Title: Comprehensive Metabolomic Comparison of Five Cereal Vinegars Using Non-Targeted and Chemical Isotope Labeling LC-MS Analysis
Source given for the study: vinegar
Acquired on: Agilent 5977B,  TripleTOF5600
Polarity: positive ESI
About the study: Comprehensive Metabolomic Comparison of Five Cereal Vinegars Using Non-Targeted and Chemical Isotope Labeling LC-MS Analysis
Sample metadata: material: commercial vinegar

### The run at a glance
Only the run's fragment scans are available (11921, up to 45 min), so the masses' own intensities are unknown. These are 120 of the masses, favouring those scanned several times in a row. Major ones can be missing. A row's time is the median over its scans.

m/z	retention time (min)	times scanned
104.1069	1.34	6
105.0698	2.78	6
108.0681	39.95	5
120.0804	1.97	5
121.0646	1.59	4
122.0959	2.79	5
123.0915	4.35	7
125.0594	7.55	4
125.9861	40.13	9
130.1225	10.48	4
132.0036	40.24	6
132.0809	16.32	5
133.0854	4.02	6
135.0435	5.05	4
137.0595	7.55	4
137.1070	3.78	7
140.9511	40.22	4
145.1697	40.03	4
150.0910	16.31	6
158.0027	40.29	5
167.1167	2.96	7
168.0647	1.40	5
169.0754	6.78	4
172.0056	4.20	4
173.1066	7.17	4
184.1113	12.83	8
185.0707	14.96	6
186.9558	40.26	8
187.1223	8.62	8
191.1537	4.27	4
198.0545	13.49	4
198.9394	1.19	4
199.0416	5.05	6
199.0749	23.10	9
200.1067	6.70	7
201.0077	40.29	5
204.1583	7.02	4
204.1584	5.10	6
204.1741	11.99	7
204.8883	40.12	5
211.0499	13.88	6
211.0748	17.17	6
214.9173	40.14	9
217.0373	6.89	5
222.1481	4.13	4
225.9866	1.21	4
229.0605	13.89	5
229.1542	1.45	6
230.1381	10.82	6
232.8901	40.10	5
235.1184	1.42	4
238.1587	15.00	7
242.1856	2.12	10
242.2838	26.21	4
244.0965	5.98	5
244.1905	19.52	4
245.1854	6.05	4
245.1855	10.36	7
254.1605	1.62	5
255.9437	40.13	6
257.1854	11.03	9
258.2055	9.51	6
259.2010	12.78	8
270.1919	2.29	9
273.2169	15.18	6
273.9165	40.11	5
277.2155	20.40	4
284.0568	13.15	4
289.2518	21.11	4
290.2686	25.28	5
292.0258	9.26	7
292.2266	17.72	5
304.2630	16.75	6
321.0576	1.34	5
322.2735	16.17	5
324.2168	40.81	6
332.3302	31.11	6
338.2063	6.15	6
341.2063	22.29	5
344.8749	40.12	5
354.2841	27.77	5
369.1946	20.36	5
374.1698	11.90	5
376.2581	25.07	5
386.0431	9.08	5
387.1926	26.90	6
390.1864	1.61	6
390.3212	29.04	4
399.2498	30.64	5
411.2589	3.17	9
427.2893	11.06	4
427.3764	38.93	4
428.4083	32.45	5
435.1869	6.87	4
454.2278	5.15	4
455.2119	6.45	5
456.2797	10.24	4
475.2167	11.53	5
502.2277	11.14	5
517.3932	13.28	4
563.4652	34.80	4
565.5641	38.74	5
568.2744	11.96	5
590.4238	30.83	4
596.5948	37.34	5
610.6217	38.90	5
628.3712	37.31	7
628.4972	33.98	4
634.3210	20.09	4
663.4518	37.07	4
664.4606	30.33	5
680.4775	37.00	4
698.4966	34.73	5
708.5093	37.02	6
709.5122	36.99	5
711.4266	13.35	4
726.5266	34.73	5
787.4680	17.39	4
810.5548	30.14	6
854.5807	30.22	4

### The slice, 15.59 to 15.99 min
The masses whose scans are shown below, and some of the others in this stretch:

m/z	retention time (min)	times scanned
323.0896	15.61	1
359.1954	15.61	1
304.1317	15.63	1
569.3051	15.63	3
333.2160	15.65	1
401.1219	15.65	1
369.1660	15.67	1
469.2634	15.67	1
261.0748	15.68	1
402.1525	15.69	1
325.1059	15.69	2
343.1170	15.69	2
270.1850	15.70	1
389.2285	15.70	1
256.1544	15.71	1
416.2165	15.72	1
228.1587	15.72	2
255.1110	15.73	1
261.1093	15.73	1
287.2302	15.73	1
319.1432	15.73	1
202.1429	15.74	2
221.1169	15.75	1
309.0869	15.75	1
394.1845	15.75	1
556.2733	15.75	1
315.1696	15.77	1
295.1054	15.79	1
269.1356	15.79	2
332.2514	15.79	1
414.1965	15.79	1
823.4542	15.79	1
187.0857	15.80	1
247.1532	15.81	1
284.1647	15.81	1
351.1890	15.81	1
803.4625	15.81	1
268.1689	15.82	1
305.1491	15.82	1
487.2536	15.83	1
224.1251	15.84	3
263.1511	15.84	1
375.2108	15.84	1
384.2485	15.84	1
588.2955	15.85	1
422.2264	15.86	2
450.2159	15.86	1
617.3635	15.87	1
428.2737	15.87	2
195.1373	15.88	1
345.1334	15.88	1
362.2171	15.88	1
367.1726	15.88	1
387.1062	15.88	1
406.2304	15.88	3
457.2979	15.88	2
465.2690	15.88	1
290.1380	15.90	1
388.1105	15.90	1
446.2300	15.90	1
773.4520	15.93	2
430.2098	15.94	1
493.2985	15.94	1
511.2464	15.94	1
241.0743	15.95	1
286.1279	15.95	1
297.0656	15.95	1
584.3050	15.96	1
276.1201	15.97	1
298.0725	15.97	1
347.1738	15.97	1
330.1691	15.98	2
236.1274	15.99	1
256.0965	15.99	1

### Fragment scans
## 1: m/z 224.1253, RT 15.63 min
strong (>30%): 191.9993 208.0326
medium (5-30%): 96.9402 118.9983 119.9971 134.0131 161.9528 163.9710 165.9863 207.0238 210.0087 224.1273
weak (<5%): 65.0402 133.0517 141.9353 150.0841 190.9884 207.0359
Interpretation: Composition C10H19NNaO3+; not identified further. Another ion of the same compound would help confirm this. Some main peaks are unassigned, so the spectrum may be mixed.

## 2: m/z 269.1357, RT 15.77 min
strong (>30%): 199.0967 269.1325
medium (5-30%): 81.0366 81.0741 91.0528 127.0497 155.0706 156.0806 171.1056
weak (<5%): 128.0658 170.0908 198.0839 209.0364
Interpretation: Fragments with one fitting formula: 156.0806 C11H10N+. No confident formula. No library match.

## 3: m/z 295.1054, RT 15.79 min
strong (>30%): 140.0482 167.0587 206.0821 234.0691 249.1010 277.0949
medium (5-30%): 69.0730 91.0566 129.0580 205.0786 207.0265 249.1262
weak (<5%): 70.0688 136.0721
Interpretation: Precursor loses H2O to 277.0949, CH2O2 to 249.1010. Tentative formulas, best first: C9H19N4O5S+ 0.09. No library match.

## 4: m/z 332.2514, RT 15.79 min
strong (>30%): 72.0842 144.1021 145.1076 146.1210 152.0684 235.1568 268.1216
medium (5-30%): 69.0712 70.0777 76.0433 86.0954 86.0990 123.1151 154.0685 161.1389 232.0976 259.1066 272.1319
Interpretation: Fragments with one fitting formula: 86.0954 C5H12N+. No confident formula. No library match.

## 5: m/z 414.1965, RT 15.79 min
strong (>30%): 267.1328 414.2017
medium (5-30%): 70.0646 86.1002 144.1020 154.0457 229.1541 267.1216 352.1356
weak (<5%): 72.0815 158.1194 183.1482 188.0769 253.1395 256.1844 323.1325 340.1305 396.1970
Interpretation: Best ion formula, uncertain: C17H28N5O7+. The call may need more than this one scan. Confidence 0.59.
Peak formulas, by exact mass:
- 414.2017 precursor
- 352.1356 C15H20N4O6+•
- 253.1395 C9H21N2O6+
- 229.1541 C11H21N2O3+
- 188.0769 C5H10N5O3+
- 144.1020 C7H14NO2+
- 72.0815 C4H10N+
- 70.0646 C4H8N+

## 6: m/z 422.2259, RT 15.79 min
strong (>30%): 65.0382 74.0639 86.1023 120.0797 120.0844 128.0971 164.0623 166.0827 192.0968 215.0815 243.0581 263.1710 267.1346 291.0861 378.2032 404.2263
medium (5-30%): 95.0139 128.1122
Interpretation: Fragments with one fitting formula: 95.0139 C5H3O2+, 65.0382 C5H5+. No confident formula. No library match.

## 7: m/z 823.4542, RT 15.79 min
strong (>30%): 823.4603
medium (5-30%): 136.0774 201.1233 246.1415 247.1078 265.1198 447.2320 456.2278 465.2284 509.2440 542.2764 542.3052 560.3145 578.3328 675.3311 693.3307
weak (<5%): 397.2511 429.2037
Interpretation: Best ion formula, uncertain: C38H63N8O12+. Confidence 0.57.
Peak formulas, by exact mass:
- 823.4603 precursor
- 693.3307 C33H49N4O12+
- 247.1078 C13H15N2O3+
- 246.1415 C19H18+•
- 201.1233 C9H17N2O3+

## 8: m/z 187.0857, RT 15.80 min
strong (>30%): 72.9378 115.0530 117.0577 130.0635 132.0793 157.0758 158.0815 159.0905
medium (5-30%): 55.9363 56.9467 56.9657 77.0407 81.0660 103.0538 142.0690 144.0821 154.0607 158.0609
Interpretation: Best ion formula, uncertain: C11H11N2O+. The call may need more than this one scan. Some main peaks are unassigned, so the spectrum may be mixed.

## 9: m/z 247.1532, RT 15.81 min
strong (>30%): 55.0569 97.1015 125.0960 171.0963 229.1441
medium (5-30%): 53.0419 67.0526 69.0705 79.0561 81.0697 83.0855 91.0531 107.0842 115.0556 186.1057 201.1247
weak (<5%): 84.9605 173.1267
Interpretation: Precursor loses H2O to 229.1441. Fragments with one fitting formula: 97.1015 C7H13+, 83.0855 C6H11+, 81.0697 C6H9+, 69.0705 C5H9+. No confident formula. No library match.

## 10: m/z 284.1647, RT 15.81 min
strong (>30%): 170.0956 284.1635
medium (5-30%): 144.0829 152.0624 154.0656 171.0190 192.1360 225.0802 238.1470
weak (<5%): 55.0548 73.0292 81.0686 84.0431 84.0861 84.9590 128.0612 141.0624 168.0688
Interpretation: Tentative formulas, best first: C18H22NO2+ 0.87. Top candidate: [M+H]+ of C18H21NO2. Under C18H22NO2+: peaks explained: 170.0956 C12H12N+, 154.0656 C11H8N+, 73.0292 C3H5O2+, 55.0548 C4H7+. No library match.

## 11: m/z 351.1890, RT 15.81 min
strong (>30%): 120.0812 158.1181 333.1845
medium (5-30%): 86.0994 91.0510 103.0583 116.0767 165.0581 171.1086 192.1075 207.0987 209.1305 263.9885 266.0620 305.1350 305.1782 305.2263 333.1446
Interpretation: Fragments with one fitting formula: 158.1181 C8H16NO2+, 120.0812 C8H10N+. No confident formula. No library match.

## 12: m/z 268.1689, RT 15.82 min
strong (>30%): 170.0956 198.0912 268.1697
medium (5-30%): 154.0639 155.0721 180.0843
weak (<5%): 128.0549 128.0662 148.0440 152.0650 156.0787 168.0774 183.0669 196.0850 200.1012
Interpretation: Tentative formulas, best first: C18H22NO+ 0.93. Top candidate: [M+H]+ of C18H21NO. Under C18H22NO+: assigned ions: 198.0912 C13H12NO+, 170.0956 C12H12N+. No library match.

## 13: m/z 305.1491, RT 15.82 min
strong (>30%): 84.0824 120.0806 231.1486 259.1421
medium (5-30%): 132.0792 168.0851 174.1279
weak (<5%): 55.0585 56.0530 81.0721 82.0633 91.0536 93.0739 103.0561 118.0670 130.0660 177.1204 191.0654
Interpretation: Precursor loses C2H2O3 to 231.1486. Fragments with one fitting formula: 174.1279 C12H16N+, 120.0806 C8H10N+. No confident formula. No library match.

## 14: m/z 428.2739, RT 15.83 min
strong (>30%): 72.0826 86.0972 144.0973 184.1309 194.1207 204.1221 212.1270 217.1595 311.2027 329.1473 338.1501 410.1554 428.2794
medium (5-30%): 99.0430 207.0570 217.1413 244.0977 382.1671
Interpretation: Fragments with one fitting formula: 86.0972 C5H12N+. No confident formula. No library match.

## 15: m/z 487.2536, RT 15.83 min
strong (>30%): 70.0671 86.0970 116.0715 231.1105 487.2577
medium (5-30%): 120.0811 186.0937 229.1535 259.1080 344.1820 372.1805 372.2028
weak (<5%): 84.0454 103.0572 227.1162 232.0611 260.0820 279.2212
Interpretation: Best ion formula, uncertain: C25H35N4O6+. Confidence 0.66.
Ranked candidates for C25H34N4O6 [M+H]+:
- 0.14 CC(C)CC(NC(=O)C(Cc1ccccc1)NC(=O)C1CCC(=O)N1)C(=O)N1CCCC1C(=O)O (in silico)
- 0.86 something else
Peak formulas, by exact mass:
- 487.2577 precursor
- 372.1805 C21H26NO5+
- 344.1820 C15H26N3O6+
- 259.1080 C14H15N2O3+
- 229.1535 C11H21N2O3+
- 120.0811 C8H10N+
- 116.0715 C5H10NO2+
- 86.0970 C5H12N+
- 84.0454 C4H6NO+

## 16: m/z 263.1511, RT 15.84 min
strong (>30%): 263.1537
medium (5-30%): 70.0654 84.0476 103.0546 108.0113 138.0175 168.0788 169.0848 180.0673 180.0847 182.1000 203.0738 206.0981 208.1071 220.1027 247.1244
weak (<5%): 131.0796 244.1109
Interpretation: Fragments with one fitting formula: 103.0546 C8H7+, 70.0654 C4H8N+. No confident formula. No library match.

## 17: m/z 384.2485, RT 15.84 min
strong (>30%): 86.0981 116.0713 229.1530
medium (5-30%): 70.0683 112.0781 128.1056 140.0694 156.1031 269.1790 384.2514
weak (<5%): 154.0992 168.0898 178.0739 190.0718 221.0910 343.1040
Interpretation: Composition C19H34N3O5+; not identified further. Another ion of the same compound would help confirm this.

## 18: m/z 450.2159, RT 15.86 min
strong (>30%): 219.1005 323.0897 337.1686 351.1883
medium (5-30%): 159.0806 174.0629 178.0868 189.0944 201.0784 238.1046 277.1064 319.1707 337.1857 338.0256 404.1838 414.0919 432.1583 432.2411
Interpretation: No confident formula. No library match.

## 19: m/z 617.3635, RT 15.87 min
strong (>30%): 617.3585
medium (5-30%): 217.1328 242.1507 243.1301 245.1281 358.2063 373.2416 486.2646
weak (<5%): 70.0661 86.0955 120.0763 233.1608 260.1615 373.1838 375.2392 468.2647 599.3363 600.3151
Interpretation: Fragments with one fitting formula: 86.0955 C5H12N+, 70.0661 C4H8N+. No confident formula. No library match.

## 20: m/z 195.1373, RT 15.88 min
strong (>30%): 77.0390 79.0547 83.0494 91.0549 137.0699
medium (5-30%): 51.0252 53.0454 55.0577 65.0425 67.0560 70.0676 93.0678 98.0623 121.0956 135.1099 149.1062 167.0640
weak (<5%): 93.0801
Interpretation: Ion C12H19O2+, likely [M+H]+ of C12H18O2; structure open. A better scan would help confirm this. Confidence 0.87.
Ranked candidates for C12H18O2 [M+H]+:
- 0.04 6-phenoxyhexan-1-ol, OCCCCCCOc1ccccc1
- 0.03 4-hydroxypropofol, CC(C)c1cc(O)cc(C(C)C)c1O
- 0.03 1,4-bis(ethoxymethyl)benzene, CCOCc1ccc(COCC)cc1
- 0.90 something else
Peak formulas, by exact mass:
- 91.0549 C7H7+
- 83.0494 C5H7O+
- 79.0547 C6H7+
- 77.0390 C6H5+

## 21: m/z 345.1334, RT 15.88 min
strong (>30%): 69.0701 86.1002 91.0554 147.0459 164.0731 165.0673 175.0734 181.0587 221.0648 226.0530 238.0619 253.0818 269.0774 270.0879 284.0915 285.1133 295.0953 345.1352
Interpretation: Precursor loses C2H4O2 to 285.1133. Fragments with one fitting formula: 91.0554 C7H7+, 69.0701 C5H9+. No confident formula. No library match.

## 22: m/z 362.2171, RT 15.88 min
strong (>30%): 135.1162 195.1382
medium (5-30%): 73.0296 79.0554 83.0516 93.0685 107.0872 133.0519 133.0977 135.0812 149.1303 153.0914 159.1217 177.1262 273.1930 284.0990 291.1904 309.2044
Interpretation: Fragments with one fitting formula: 135.0812 C9H11O+, 79.0554 C6H7+, 73.0296 C3H5O2+. No confident formula. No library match.

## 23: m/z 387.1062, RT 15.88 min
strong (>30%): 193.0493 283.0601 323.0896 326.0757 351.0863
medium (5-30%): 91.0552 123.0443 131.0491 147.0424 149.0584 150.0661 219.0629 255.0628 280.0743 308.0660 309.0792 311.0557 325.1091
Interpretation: Ion C20H19O8+, likely [M+H]+ of C20H18O8; structure open. Confidence 0.94.
Peak formulas, by exact mass:
- 351.0863 C20H15O6+ loss of 2 H2O
- 325.1091 C19H17O5+ loss of CH2O3
- 323.0896 C19H15O5+ loss of CH2O2 + H2O
- 311.0557 C17H11O6+ loss of C3H8O2
- 308.0660 C18H12O5+•
- 283.0601 C16H11O5+
- 280.0743 C17H12O4+•
- 193.0493 C10H9O4+
- 131.0491 C9H7O+
- 123.0443 C7H7O2+
- 91.0552 C7H7+

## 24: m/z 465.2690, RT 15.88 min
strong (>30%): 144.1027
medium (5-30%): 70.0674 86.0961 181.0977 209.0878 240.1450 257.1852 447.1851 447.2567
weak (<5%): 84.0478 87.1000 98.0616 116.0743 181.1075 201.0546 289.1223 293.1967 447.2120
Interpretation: Fragments with one fitting formula: 144.1027 C7H14NO2+, 86.0961 C5H12N+. Tentative formulas, best first: C23H37N4O6+ 0.23. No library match.

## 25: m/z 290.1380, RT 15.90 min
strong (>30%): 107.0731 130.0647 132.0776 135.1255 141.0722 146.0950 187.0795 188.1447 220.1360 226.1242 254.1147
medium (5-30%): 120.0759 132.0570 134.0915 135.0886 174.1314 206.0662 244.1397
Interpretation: Ion C16H20NO4+, likely [M+H]+ of C16H19NO4; structure open.

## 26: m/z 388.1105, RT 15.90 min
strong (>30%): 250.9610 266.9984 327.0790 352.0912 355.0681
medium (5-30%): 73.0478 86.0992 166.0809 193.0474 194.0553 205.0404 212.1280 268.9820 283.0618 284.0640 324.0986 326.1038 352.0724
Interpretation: Best ion formula, uncertain: C20H19O8+. The selected precursor is its M+1 isotope peak.

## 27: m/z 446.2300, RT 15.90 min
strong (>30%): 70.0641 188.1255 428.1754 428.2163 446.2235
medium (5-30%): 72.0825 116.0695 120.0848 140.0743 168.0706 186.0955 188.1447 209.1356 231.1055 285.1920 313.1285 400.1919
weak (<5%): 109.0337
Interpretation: Precursor loses C2H6O to 400.1919. Fragments with one fitting formula: 70.0641 C4H8N+. No confident formula. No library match.

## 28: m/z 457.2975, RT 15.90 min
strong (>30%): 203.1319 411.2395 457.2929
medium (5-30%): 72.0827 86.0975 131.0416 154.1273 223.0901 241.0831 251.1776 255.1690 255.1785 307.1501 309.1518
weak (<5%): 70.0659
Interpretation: Fragments with one fitting formula: 86.0975 C5H12N+, 70.0659 C4H8N+. No confident formula. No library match.

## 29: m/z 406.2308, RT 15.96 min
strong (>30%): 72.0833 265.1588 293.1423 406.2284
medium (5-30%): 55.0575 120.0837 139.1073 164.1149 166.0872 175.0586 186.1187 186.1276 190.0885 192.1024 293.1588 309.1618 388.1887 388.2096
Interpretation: Composition C19H33N3NaO5+; not identified further. A better scan would help confirm this.

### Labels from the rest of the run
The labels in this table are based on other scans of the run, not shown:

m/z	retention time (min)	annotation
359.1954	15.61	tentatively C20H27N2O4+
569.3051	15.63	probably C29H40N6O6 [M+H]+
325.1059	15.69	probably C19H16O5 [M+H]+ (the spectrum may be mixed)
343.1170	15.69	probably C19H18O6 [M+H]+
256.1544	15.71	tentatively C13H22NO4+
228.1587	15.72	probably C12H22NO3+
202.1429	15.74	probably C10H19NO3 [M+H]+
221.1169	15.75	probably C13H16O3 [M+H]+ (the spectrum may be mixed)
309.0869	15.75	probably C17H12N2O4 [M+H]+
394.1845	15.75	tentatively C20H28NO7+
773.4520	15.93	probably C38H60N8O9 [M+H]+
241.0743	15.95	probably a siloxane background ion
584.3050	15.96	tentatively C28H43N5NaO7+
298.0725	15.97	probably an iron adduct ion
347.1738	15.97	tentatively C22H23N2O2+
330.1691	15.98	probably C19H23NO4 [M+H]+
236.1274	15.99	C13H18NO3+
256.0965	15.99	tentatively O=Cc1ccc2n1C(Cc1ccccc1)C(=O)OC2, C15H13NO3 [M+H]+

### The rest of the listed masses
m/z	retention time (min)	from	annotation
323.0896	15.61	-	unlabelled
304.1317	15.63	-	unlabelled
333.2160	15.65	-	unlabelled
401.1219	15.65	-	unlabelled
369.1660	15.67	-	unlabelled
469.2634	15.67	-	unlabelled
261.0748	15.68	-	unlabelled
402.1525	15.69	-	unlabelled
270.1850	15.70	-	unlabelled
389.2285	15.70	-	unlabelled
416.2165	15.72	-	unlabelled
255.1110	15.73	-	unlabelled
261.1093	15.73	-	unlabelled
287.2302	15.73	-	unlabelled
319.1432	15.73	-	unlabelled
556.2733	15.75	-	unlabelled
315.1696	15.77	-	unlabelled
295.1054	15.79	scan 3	unlabelled
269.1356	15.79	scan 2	unlabelled
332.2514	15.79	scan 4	unlabelled
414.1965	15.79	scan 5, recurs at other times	tentatively C17H28N5O7+ (perhaps background, or a peak's tail)
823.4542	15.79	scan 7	tentatively C38H63N8O12+
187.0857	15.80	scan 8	tentatively C11H11N2O+ (the spectrum may be mixed)
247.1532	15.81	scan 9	unlabelled
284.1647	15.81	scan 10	unlabelled
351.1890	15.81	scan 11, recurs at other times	unlabelled (perhaps background, or a peak's tail)
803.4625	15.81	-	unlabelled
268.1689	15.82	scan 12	unlabelled
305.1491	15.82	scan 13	unlabelled
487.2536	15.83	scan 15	tentatively C25H35N4O6+
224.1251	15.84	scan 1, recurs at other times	probably C10H19NNaO3+ (the spectrum may be mixed) (perhaps background, or a peak's tail)
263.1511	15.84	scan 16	unlabelled
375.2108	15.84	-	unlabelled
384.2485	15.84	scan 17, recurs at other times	probably C19H34N3O5+ (perhaps background, or a peak's tail)
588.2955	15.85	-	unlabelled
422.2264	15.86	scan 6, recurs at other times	unlabelled (perhaps background, or a peak's tail)
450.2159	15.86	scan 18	unlabelled
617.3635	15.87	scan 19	unlabelled
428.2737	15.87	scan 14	unlabelled
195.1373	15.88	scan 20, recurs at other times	probably C12H18O2 [M+H]+ (perhaps background, or a peak's tail)
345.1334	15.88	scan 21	unlabelled
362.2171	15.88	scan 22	unlabelled
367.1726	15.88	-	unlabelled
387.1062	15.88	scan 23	probably C20H18O8 [M+H]+
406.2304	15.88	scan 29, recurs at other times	probably C19H33N3NaO5+ (perhaps background, or a peak's tail)
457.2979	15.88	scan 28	unlabelled
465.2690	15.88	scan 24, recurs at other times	unlabelled (perhaps background, or a peak's tail)
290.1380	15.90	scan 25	probably C16H19NO4 [M+H]+
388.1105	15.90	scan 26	perhaps an isotope peak of C20H19O8+
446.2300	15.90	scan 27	unlabelled
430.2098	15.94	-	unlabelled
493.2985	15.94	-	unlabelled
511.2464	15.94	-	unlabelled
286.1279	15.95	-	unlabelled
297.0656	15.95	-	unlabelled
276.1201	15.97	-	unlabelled